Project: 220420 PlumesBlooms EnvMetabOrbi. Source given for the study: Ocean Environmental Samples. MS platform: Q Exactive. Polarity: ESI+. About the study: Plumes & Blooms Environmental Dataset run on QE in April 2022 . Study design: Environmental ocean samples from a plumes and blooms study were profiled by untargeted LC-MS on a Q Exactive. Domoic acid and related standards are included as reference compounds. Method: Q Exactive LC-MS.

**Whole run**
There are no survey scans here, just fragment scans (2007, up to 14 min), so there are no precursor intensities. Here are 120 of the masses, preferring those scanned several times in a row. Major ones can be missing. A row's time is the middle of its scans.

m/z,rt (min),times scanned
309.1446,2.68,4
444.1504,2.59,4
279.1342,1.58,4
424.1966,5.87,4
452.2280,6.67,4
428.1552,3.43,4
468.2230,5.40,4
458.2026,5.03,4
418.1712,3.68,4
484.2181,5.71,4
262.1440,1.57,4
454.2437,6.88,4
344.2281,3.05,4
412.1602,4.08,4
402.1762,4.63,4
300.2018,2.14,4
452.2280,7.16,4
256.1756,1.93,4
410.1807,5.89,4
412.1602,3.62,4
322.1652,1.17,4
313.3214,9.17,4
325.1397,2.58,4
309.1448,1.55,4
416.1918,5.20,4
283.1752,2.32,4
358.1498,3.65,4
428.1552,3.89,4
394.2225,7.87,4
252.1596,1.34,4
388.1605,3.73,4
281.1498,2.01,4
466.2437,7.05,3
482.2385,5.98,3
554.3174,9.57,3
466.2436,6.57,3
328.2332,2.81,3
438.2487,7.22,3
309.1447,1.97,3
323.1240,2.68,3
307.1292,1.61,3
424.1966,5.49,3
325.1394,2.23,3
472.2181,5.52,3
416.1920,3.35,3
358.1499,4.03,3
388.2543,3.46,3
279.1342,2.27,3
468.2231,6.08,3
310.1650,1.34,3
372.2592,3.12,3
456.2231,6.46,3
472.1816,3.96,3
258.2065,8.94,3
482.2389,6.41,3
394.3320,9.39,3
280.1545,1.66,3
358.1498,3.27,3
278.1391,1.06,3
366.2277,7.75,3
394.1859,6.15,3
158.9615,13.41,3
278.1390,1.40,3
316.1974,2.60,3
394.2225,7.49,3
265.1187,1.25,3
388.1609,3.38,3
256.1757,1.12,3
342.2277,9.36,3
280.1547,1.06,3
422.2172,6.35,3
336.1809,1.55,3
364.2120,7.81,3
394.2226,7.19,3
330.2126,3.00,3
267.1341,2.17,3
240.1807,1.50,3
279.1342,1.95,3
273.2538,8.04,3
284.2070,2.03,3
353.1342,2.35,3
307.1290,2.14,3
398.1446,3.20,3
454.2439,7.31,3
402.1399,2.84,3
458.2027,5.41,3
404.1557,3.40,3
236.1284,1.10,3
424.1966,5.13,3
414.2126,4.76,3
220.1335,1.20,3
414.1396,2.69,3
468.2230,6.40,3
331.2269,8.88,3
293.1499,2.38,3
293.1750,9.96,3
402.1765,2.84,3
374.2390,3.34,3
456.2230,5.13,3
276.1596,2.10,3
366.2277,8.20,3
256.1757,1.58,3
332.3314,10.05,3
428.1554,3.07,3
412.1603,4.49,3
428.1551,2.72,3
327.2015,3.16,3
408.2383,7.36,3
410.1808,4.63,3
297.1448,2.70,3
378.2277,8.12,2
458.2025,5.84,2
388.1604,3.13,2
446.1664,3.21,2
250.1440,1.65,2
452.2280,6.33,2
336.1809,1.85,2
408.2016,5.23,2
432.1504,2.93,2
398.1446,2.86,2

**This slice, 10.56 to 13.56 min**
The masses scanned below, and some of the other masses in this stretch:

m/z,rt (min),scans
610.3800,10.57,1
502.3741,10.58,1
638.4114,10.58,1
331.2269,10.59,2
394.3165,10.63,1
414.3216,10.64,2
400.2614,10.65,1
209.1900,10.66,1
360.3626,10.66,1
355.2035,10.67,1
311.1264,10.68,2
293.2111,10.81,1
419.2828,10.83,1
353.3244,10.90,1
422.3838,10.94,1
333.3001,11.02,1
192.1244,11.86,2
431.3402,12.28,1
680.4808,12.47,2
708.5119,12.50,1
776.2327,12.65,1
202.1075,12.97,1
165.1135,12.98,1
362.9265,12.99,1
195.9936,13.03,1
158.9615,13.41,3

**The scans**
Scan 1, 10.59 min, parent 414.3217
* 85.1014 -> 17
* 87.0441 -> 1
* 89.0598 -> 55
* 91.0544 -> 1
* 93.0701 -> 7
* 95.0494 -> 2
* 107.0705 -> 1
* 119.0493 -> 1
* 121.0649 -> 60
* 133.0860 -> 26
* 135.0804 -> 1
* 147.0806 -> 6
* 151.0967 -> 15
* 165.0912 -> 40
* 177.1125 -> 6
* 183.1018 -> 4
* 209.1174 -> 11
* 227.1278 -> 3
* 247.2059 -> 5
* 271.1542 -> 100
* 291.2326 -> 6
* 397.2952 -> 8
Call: C23H44NO5+; most likely C23H40O5 as [M+NH4]+. No structure assigned. Estimated probability 1.00.
Fragment ions: 397.2952 C23H41O5+ loss of NH3 | 271.1542 C14H23O5+ | 209.1174 C12H17O3+ | 183.1018 C10H15O3+ | 165.0912 C10H13O2+ | 151.0967 C6H15O4+ | 147.0806 C10H11O+ | 121.0649 C8H9O+ | 93.0701 C7H9+ | 85.1014 C6H13+

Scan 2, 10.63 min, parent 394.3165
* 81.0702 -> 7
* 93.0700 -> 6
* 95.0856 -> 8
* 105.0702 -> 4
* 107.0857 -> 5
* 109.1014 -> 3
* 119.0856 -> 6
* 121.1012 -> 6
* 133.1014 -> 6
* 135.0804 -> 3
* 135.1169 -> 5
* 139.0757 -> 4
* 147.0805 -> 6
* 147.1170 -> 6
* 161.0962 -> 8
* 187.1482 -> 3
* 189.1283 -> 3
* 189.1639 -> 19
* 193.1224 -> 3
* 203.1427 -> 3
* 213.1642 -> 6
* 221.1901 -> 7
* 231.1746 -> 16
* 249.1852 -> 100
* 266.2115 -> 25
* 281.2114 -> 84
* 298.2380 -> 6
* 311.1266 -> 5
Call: Composition C20H44NO6+; not identified further. A better scan would help confirm this. Much of the strong signal is not assigned to this ion.

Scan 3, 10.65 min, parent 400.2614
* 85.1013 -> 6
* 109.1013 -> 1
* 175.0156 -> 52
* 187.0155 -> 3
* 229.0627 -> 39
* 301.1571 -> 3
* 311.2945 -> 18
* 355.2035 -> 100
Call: Mass differences fit C2H7N to 355.2035. Candidate ion formulas, none certain: C21H39NO4P+, score 0.87. If C21H39NO4P+: assigned ions: 355.2035 C19H32O4P+, 229.0627 C10H14O4P+, 175.0156 C6H8O4P+, 85.1013 C6H13+.

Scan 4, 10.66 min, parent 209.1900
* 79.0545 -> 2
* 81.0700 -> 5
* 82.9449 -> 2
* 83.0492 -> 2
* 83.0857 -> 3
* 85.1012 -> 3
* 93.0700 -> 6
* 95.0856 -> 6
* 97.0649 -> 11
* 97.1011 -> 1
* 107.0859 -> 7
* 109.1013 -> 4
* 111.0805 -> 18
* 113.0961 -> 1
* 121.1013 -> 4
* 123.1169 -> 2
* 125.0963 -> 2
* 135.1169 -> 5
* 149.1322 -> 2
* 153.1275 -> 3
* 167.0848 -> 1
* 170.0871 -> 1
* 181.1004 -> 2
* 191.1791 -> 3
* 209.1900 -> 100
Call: Composition C14H25O+; not identified further. Estimated probability 1.00.
Fragment ions: 209.1900 precursor | 191.1791 C14H23+ loss of H2O | 153.1275 C10H17O+ loss of C4H8 | 149.1322 C11H17+ loss of C3H8O | 135.1169 C10H15+ loss of C4H10O | 125.0963 C8H13O+ loss of C6H12 | 123.1169 C9H15+ loss of C5H10O | 121.1013 C9H13+ loss of C5H12O | 113.0961 C7H13O+ loss of C7H12 | 111.0805 C7H11O+ loss of C7H14 | 109.1013 C8H13+ | 107.0859 C8H11+ | 97.1011 C7H13+ | 97.0649 C6H9O+ | 95.0856 C7H11+ | 93.0700 C7H9+ | 85.1012 C6H13+ | 83.0857 C6H11+ | 83.0492 C5H7O+ | 81.0700 C6H9+ | 79.0545 C6H7+

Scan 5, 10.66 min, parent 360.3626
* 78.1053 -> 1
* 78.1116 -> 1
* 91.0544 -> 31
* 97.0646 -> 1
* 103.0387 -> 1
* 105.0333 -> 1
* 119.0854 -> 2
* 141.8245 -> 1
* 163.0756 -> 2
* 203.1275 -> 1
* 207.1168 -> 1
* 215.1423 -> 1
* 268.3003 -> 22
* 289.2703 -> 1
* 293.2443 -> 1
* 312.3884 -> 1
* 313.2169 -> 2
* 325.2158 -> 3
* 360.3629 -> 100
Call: Cetalkonium, CCCCCCCCCCCCCCCC[N+](C)(C)Cc1ccccc1 or a close isomer (C25H46N, [M]+). Estimated probability 0.93. Class: Benzene and substituted derivatives. A better scan would help confirm this.
Fragment ions: 360.3629 precursor | 268.3003 C18H38N+ loss of C7H8 | 119.0854 C9H11+ | 91.0544 C7H7+
Ranked candidates for C25H46N [M]+: Cetalkonium, CCCCCCCCCCCCCCCC[N+](C)(C)Cc1ccccc1 0.44 | not listed 0.56

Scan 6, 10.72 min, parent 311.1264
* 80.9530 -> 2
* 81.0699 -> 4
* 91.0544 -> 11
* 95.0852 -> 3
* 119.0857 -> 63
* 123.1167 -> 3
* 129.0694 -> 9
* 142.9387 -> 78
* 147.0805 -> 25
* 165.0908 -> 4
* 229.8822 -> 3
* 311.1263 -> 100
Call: Small ions: 119.0857 C9H11+, 91.0544 C7H7+, 81.0699 C6H9+.

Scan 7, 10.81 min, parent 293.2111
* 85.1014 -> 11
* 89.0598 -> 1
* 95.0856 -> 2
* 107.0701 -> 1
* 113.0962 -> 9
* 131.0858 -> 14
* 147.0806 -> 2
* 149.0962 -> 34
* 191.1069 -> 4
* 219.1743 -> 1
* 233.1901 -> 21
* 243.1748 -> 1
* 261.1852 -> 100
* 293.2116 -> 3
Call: Composition C18H29O3+; not identified further. Estimated probability 0.92.
Fragment ions: 293.2116 precursor | 261.1852 C17H25O2+ loss of CH4O | 233.1901 C16H25O+ loss of C2H4O2 | 149.0962 C10H13O+ | 131.0858 C10H11+ | 113.0962 C7H13O+ | 85.1014 C6H13+

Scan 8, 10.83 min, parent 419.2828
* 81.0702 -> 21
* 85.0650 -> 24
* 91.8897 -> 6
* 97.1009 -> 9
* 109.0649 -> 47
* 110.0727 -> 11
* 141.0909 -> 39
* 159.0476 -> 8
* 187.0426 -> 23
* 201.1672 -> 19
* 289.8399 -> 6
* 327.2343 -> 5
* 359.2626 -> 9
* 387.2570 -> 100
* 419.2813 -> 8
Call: Formula C22H42O5S ([M+H]+), rings plus double bonds: 2. No structure assigned.
Fragment ions: 419.2813 precursor | 387.2570 C21H39O4S+ loss of CH4O | 359.2626 C20H39O3S+ loss of C2H4O2 | 201.1672 C12H25S+ | 187.0426 C8H11O3S+ | 159.0476 C7H11O2S+ | 141.0909 C8H13O2+ | 109.0649 C7H9O+ | 97.1009 C7H13+ | 85.0650 C5H9O+ | 81.0702 C6H9+

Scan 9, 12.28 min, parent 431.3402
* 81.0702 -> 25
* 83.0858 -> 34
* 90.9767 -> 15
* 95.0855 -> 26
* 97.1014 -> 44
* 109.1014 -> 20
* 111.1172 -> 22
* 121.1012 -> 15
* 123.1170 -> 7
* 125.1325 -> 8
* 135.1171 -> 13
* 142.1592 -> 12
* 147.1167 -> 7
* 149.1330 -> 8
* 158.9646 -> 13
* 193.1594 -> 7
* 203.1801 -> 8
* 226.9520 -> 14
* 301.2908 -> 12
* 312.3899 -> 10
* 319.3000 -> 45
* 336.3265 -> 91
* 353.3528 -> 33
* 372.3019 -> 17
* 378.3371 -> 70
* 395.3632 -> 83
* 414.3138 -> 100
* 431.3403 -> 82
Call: Mass differences fit NH3 to 414.3138, HCl to 395.3632. Small ions: 149.1330 C11H17+, 147.1167 C11H15+, 142.1592 C9H20N+, 135.1171 C10H15+, 125.1325 C9H17+, 123.1170 C9H15+, 121.1012 C9H13+, 111.1172 C8H15+, 109.1014 C8H13+, 97.1014 C7H13+, 95.0855 C7H11+, 83.0858 C6H11+, 81.0702 C6H9+. Candidate ion formulas, none certain: C24H48ClN2O2+, score 0.15.

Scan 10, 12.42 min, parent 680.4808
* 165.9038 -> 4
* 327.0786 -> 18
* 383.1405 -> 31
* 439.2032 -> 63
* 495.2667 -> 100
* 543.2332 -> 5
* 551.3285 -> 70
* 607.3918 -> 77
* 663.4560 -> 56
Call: Likely Tris(2,4-di-tert-butylphenyl)phosphate, CC(C)(C)c1ccc(OP(=O)(Oc2ccc(C(C)(C)C)cc2C(C)(C)C)Oc2ccc(C(C)(C)C)cc2C(C)(C)C)c(C(C)(C)C)c1 (C42H63O4P, [M+NH4]+). Estimated probability 0.84. Class: Organic phosphoric acids and derivatives.
Fragment ions: 663.4560 C42H64O4P+ loss of NH3 | 607.3918 C38H56O4P+ loss of C4H11N | 551.3285 C34H48O4P+ | 495.2667 C30H40O4P+ | 439.2032 C26H32O4P+ | 383.1405 C22H24O4P+ | 327.0786 C18H16O4P+
Ranked candidates for C42H63O4P [M+NH4]+: Tris(2,4-di-tert-butylphenyl)phosphate, CC(C)(C)c1ccc(OP(=O)(Oc2ccc(C(C)(C)C)cc2C(C)(C)C)Oc2ccc(C(C)(C)C)cc2C(C)(C)C)c(C(C)(C)C)c1 0.84 | not listed 0.16

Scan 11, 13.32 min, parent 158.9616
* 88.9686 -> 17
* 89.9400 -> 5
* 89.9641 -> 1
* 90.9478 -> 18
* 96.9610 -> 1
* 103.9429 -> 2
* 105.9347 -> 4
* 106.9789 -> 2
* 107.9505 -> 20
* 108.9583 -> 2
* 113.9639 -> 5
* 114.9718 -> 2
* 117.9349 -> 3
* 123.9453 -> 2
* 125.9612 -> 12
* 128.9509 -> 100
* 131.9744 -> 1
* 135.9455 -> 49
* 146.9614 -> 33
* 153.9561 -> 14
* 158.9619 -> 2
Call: Reads as salt cluster ion. Estimated probability 0.80.

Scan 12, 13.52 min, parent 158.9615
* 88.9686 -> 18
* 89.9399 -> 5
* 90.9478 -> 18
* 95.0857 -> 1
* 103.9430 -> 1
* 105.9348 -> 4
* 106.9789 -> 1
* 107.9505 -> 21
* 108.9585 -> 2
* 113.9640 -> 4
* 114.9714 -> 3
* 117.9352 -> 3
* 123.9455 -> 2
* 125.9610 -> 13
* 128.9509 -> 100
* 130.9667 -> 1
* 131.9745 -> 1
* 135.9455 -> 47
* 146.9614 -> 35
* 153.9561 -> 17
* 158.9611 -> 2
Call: Reads as salt cluster ion. Estimated probability 0.80.

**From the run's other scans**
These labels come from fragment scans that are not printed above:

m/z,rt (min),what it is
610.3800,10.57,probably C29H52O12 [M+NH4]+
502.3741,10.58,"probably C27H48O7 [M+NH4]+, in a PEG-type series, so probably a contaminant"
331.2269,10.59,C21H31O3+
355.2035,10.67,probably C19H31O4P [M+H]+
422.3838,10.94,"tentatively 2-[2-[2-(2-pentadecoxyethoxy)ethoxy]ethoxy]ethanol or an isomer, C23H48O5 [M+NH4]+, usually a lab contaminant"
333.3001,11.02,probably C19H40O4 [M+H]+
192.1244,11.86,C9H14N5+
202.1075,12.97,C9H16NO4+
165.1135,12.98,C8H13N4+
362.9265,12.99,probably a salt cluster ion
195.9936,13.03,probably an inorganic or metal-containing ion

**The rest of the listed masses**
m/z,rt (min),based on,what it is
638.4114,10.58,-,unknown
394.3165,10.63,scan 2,probably C20H44NO6+ (the spectrum may be mixed)
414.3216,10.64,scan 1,"probably C23H40O5 [M+NH4]+, in a PEG-type series, so probably a contaminant"
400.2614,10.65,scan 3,unknown
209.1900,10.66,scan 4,C14H25O+
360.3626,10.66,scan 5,"likely Cetalkonium or an isomer, C25H46N [M]+, usually a lab contaminant"
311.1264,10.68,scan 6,unknown
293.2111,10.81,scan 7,C18H29O3+
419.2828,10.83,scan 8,probably C22H42O5S [M+H]+
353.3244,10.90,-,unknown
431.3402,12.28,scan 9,unknown
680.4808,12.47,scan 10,"likely Tris(2,4-di-tert-butylphenyl)phosphate, C42H63O4P [M+NH4]+, usually a lab contaminant"
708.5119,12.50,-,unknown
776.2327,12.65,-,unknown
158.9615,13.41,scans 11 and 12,probably a salt cluster ion